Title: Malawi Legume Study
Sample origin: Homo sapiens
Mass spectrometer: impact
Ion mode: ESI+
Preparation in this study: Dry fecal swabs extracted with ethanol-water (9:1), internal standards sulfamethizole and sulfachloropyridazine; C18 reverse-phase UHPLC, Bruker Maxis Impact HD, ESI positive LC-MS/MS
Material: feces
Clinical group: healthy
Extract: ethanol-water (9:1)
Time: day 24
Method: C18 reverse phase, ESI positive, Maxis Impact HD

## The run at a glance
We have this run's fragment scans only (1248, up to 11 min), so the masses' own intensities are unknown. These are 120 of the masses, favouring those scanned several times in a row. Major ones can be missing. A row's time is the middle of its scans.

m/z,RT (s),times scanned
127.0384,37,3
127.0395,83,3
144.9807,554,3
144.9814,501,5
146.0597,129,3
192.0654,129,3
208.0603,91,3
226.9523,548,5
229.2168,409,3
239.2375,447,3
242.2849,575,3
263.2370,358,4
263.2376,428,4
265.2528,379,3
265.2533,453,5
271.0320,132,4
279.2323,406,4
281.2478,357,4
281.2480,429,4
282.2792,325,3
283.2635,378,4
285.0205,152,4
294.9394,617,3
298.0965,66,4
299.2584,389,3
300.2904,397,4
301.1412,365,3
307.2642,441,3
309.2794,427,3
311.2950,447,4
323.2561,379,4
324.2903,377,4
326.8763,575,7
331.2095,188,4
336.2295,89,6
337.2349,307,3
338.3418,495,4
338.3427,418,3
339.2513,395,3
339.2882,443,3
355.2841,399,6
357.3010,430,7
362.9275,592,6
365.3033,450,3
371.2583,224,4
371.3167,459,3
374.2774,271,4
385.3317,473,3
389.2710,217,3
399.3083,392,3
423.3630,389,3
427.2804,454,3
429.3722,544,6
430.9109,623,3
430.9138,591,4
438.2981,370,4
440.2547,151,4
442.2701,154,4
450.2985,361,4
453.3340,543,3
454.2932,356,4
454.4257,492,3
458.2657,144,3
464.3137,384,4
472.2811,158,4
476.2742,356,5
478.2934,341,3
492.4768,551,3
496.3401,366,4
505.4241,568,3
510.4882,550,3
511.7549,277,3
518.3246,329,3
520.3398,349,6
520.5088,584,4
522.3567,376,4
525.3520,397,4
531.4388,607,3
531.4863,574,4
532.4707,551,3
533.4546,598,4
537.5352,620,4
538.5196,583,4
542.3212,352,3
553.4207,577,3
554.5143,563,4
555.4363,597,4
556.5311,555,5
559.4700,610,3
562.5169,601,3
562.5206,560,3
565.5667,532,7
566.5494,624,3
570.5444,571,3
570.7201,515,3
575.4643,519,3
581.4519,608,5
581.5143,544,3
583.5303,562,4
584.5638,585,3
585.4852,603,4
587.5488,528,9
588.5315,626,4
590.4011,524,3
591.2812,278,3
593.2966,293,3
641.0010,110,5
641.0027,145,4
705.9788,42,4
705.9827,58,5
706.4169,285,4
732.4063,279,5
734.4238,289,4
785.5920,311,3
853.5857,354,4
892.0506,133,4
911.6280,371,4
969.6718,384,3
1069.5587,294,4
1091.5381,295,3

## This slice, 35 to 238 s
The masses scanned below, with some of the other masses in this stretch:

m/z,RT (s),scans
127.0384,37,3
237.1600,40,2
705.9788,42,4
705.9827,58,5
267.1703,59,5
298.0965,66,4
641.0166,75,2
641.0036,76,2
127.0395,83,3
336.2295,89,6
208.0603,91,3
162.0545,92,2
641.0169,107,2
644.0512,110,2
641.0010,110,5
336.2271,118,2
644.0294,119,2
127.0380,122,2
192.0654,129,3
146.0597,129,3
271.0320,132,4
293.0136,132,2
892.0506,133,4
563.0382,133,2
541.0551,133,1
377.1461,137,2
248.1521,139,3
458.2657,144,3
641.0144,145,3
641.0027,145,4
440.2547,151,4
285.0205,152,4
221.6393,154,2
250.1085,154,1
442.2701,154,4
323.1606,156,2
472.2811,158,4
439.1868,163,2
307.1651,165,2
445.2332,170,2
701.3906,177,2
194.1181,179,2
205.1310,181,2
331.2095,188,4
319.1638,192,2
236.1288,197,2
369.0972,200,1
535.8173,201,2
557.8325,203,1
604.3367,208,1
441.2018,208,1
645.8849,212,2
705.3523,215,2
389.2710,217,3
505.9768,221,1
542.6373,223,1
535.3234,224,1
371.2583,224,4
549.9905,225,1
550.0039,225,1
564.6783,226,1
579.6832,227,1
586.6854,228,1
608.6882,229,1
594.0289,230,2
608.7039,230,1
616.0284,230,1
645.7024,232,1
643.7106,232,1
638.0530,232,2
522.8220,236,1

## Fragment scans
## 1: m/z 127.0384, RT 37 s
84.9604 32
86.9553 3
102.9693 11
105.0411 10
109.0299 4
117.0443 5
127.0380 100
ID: Best ion formula, uncertain: C6H7O3+. This scan alone may not settle the call.

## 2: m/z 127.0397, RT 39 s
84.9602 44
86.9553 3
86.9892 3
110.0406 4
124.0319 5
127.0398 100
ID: Best ion formula, uncertain: C6H7O3+. This scan alone may not settle the call.

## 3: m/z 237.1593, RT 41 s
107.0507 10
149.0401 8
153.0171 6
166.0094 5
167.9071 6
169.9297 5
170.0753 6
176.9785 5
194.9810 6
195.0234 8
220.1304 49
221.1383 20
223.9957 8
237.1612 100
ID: Composition C13H21N2O2+; not identified further. This scan alone may not settle the call.

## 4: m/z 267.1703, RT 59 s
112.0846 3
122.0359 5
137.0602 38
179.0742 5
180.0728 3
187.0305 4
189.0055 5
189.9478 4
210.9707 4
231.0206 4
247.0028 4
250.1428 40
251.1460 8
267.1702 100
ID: Ion C14H23N2O3+, likely [M+H]+ of C14H22N2O3; structure open. Confidence 0.82.
Candidates for C14H22N2O3 [M+H]+, with the chance of each: COc1cc(CCC(=O)NCCCCN)ccc1O, p=21%; other, p=79%
Fragment ions: 267.1702 C14H23N2O3+ precursor; 250.1428 C14H20NO3+; 137.0602 C8H9O2+

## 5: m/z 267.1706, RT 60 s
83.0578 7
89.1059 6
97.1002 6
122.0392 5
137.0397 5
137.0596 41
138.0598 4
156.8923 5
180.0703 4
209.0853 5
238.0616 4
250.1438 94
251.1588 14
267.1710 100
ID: Ion C14H23N2O3+, likely [M+H]+ of C14H22N2O3; structure open. This scan alone may not settle the call. Confidence 0.84.
Candidates for C14H22N2O3 [M+H]+, with the chance of each: COc1cc(CCC(=O)NCCCCN)ccc1O, p=12%; N-(5-aminopentyl)-3-(3,4-dihydroxyphenyl)propanamide, NCCCCCNC(=O)CCc1ccc(O)c(O)c1, p=3%; other, p=85%
Fragment ions: 267.1710 C14H23N2O3+ precursor; 250.1438 C14H20NO3+; 137.0596 C8H9O2+; 97.1002 C7H13+

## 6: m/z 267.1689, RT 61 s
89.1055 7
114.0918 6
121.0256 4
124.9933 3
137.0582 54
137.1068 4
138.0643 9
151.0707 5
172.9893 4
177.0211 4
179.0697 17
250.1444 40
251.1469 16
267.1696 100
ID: Best ion formula, uncertain: C14H23N2O3+. This scan alone may not settle the call.

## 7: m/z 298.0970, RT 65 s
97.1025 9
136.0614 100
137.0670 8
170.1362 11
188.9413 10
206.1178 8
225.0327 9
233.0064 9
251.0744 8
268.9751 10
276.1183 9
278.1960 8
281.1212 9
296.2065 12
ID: [M+H]+ of C11H15N5O3S; best candidate, uncertain: 5'-methylthioadenosine, CSCC1OC(n2cnc3c(N)ncnc32)C(O)C1O. This scan alone may not settle the call. Confidence 0.61.
Candidates for C11H15N5O3S [M+H]+, with the chance of each: 5'-methylthioadenosine, CSCC1OC(n2cnc3c(N)ncnc32)C(O)C1O, p=61%; CSC1C(O)C(CO)OC1n1cnc2c(N)ncnc21, p=4%; CC1(n2cnc3c(N)ncnc32)OC(CO)C(O)C1S, p=4%; other, p=31%
Fragment ions: 225.0327 C9H9N2O3S+; 136.0614 C5H6N5+; 97.1025 C7H13+

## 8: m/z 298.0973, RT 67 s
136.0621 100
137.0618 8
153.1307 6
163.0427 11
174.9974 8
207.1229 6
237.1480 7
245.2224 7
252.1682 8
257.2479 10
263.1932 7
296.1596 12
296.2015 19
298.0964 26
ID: Tentatively 5'-methylthioadenosine, CSCC1OC(n2cnc3c(N)ncnc32)C(O)C1O or a related isomer (C11H15N5O3S, [M+H]+). Confidence 0.56. Likely class: 5'-deoxyribonucleosides.
Candidates for C11H15N5O3S [M+H]+, with the chance of each: 5'-methylthioadenosine, CSCC1OC(n2cnc3c(N)ncnc32)C(O)C1O, p=36%; CC1(n2cnc3c(N)ncnc32)OC(CO)C(O)C1S, p=9%; CSC1C(O)C(CO)OC1n1cnc2c(N)ncnc21, p=8%; other, p=47%
Fragment ions: 298.0964 C11H16N5O3S+ precursor; 207.1229 C10H15N4O+; 163.0427 C6H11O3S+; 136.0621 C5H6N5+

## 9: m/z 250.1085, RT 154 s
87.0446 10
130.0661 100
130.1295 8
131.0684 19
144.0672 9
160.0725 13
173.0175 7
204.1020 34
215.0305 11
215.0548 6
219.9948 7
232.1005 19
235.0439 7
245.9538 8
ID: Ion C13H16NO4+, likely [M+H]+ of C13H15NO4; structure open. Confidence 0.72.
Fragment ions: 204.1020 C12H14NO2+; 130.0661 C9H8N+; 87.0446 C4H7O2+

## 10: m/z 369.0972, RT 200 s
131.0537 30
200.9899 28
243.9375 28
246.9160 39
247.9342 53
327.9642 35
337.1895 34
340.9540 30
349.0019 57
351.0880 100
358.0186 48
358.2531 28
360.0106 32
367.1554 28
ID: Best ion formula, uncertain: C20H17O7+. Some main peaks are unassigned, so the spectrum may be mixed.

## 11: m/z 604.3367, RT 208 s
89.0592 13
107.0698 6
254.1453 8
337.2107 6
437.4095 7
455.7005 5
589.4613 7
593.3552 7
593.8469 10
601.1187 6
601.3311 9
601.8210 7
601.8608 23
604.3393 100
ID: Small ions: 107.0698 C4H11O3+, 89.0592 C4H9O2+.

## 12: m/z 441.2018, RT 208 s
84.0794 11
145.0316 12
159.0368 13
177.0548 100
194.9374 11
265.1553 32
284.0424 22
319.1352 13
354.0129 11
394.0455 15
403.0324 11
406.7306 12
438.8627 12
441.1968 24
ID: Likely Diferuloyl putrescine, COc1cc(C=CC(=O)NCCCCNC(=O)C=Cc2ccc(O)c(OC)c2)ccc1O or a close isomer (C24H28N2O6, [M+H]+). Confidence 0.74. Likely class: Cinnamic acids and derivatives.
Candidates for C24H28N2O6 [M+H]+, with the chance of each: Diferuloyl putrescine, COc1cc(C=CC(=O)NCCCCNC(=O)C=Cc2ccc(O)c(OC)c2)ccc1O, p=45%; other, p=55%
Fragment ions: 441.1968 C24H29N2O6+ precursor; 319.1352 C21H19O3+; 265.1553 C14H21N2O3+; 177.0548 C10H9O3+

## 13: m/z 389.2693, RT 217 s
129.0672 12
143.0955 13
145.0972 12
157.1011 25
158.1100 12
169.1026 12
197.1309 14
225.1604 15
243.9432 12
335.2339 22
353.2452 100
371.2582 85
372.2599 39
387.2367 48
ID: Precursor loses H2O to 371.2582. Small ions: 157.1011 C12H13+.

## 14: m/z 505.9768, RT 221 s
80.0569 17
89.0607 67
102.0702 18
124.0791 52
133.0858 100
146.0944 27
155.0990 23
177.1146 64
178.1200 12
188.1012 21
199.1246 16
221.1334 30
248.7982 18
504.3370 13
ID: Small ions: 89.0607 C4H9O2+.

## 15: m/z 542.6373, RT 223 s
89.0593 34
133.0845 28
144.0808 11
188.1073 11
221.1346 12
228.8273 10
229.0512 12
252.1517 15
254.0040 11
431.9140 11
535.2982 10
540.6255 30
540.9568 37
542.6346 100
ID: Small ions: 144.0808 C10H10N+, 89.0593 C4H9O2+.

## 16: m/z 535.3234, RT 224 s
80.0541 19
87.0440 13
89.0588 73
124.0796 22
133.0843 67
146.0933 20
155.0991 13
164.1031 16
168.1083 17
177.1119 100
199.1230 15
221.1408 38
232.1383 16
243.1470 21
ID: Small ions: 89.0588 C4H9O2+, 87.0440 C4H7O2+.

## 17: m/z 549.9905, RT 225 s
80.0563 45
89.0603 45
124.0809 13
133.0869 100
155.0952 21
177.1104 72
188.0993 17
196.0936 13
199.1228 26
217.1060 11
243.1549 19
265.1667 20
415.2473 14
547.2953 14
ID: Small ions: 89.0603 C4H9O2+.

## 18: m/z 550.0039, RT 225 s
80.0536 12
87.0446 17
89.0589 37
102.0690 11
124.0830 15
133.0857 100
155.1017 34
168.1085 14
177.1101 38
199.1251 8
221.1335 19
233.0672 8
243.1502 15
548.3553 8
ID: Small ions: 89.0589 C4H9O2+, 87.0446 C4H7O2+.

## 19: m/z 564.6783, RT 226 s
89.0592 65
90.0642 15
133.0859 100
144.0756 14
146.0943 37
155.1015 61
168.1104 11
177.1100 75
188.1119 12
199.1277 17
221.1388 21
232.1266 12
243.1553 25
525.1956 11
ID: Small ions: 144.0756 C5H10N3O2+, 89.0592 C4H9O2+.

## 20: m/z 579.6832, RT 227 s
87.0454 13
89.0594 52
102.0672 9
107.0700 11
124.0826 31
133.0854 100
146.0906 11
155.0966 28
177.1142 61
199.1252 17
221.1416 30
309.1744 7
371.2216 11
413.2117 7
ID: Small ions: 107.0700 C4H11O3+, 89.0594 C4H9O2+.

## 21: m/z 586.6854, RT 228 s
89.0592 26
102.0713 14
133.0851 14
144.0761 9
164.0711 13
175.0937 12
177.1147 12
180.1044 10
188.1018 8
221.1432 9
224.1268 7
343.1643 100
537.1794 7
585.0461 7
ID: Small ions: 89.0592 C4H9O2+.

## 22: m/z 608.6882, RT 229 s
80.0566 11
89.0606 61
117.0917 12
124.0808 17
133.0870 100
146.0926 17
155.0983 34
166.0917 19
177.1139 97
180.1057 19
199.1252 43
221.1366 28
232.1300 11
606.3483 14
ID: Small ions: 117.0917 C6H13O2+, 89.0606 C4H9O2+.

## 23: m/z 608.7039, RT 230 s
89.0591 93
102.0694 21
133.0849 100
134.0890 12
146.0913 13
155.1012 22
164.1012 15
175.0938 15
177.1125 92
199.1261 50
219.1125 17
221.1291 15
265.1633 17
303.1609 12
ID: Small ions: 146.0913 C5H12N3O2+, 89.0591 C4H9O2+.

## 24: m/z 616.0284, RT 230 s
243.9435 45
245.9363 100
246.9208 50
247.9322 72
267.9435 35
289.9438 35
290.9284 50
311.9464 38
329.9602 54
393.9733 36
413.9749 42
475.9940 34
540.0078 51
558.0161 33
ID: Reads as inorganic or metal-containing ion. This scan alone may not settle the call. Confidence 0.73.

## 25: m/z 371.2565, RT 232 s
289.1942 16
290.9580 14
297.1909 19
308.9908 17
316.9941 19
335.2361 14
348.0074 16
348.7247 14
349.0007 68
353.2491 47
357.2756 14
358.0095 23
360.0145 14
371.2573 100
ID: Composition C24H35O3+; not identified further. This scan alone may not settle the call. Some main peaks are unassigned, so the spectrum may be mixed.

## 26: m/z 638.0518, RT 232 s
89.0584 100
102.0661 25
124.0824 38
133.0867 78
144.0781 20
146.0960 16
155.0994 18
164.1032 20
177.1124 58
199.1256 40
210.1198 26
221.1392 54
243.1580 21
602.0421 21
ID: Small ions: 146.0960 C10H12N+, 89.0584 C4H9O2+.

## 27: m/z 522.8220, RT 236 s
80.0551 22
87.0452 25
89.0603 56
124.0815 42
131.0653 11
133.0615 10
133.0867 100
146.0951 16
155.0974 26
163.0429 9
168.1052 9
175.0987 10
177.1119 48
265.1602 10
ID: Small ions: 89.0603 C4H9O2+, 87.0452 C4H7O2+.

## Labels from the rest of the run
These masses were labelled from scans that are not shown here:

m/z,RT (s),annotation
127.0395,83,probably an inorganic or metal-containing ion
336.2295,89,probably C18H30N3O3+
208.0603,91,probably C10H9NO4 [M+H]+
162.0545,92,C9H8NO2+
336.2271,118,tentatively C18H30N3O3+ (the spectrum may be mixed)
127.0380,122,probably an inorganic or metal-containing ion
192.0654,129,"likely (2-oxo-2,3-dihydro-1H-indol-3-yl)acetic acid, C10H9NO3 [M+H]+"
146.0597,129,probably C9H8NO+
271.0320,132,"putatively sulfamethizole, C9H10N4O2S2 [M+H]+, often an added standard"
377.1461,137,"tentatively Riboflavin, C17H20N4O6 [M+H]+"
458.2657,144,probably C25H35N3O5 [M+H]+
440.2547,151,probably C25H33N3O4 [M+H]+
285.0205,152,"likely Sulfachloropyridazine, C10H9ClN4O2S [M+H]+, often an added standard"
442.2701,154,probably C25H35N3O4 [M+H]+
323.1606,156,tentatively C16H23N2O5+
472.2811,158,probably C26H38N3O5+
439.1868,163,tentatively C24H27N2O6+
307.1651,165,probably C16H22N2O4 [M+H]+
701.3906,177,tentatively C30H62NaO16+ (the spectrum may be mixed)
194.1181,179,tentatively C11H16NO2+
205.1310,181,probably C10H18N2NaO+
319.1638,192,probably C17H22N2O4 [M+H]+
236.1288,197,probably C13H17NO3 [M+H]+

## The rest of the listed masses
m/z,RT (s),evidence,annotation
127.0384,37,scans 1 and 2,tentatively C6H7O3+
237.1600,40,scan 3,probably C13H21N2O2+
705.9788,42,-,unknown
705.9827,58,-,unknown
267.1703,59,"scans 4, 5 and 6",probably C14H22N2O3 [M+H]+
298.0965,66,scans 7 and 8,"tentatively 5'-methylthioadenosine, C11H15N5O3S [M+H]+"
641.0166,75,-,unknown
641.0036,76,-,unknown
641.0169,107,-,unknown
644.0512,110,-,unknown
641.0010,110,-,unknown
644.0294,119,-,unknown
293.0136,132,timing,"probably [M+Na]+ of the molecule that gives 271.0320 (putatively sulfamethizole), often an added standard"
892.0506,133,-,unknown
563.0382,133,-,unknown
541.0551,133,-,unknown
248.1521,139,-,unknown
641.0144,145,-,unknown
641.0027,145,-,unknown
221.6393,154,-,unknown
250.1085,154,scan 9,probably C13H15NO4 [M+H]+
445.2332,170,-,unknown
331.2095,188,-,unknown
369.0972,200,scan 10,tentatively C20H17O7+ (the spectrum may be mixed)
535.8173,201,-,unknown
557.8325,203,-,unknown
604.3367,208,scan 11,unknown
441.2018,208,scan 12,"likely Diferuloyl putrescine or an isomer, C24H28N2O6 [M+H]+"
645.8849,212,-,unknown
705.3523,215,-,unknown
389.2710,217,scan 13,unknown
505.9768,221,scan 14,unknown
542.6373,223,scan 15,unknown
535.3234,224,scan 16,unknown
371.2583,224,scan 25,probably C24H35O3+ (the spectrum may be mixed)
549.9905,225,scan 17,unknown
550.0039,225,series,"probably an ethoxylated polymer, in a series with steps of C2H4O"
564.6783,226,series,"probably an ethoxylated polymer, in a series with steps of C2H4O"
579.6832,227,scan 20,unknown
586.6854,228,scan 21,unknown
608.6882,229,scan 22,unknown
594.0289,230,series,"probably an ethoxylated polymer, in a series with steps of C2H4O"
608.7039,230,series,"probably an ethoxylated polymer, in a series with steps of C2H4O"
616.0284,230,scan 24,probably an inorganic or metal-containing ion
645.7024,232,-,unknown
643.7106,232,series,"probably an ethoxylated polymer, in a series with steps of C2H4O"
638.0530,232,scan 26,unknown
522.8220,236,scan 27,unknown

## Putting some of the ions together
- At 132 s, 2 masses probably come from one molecule, putatively sulfamethizole (C9H10N4O2S2), often an added standard: 271.0320 [M+H]+ and 293.0136 [M+Na]+.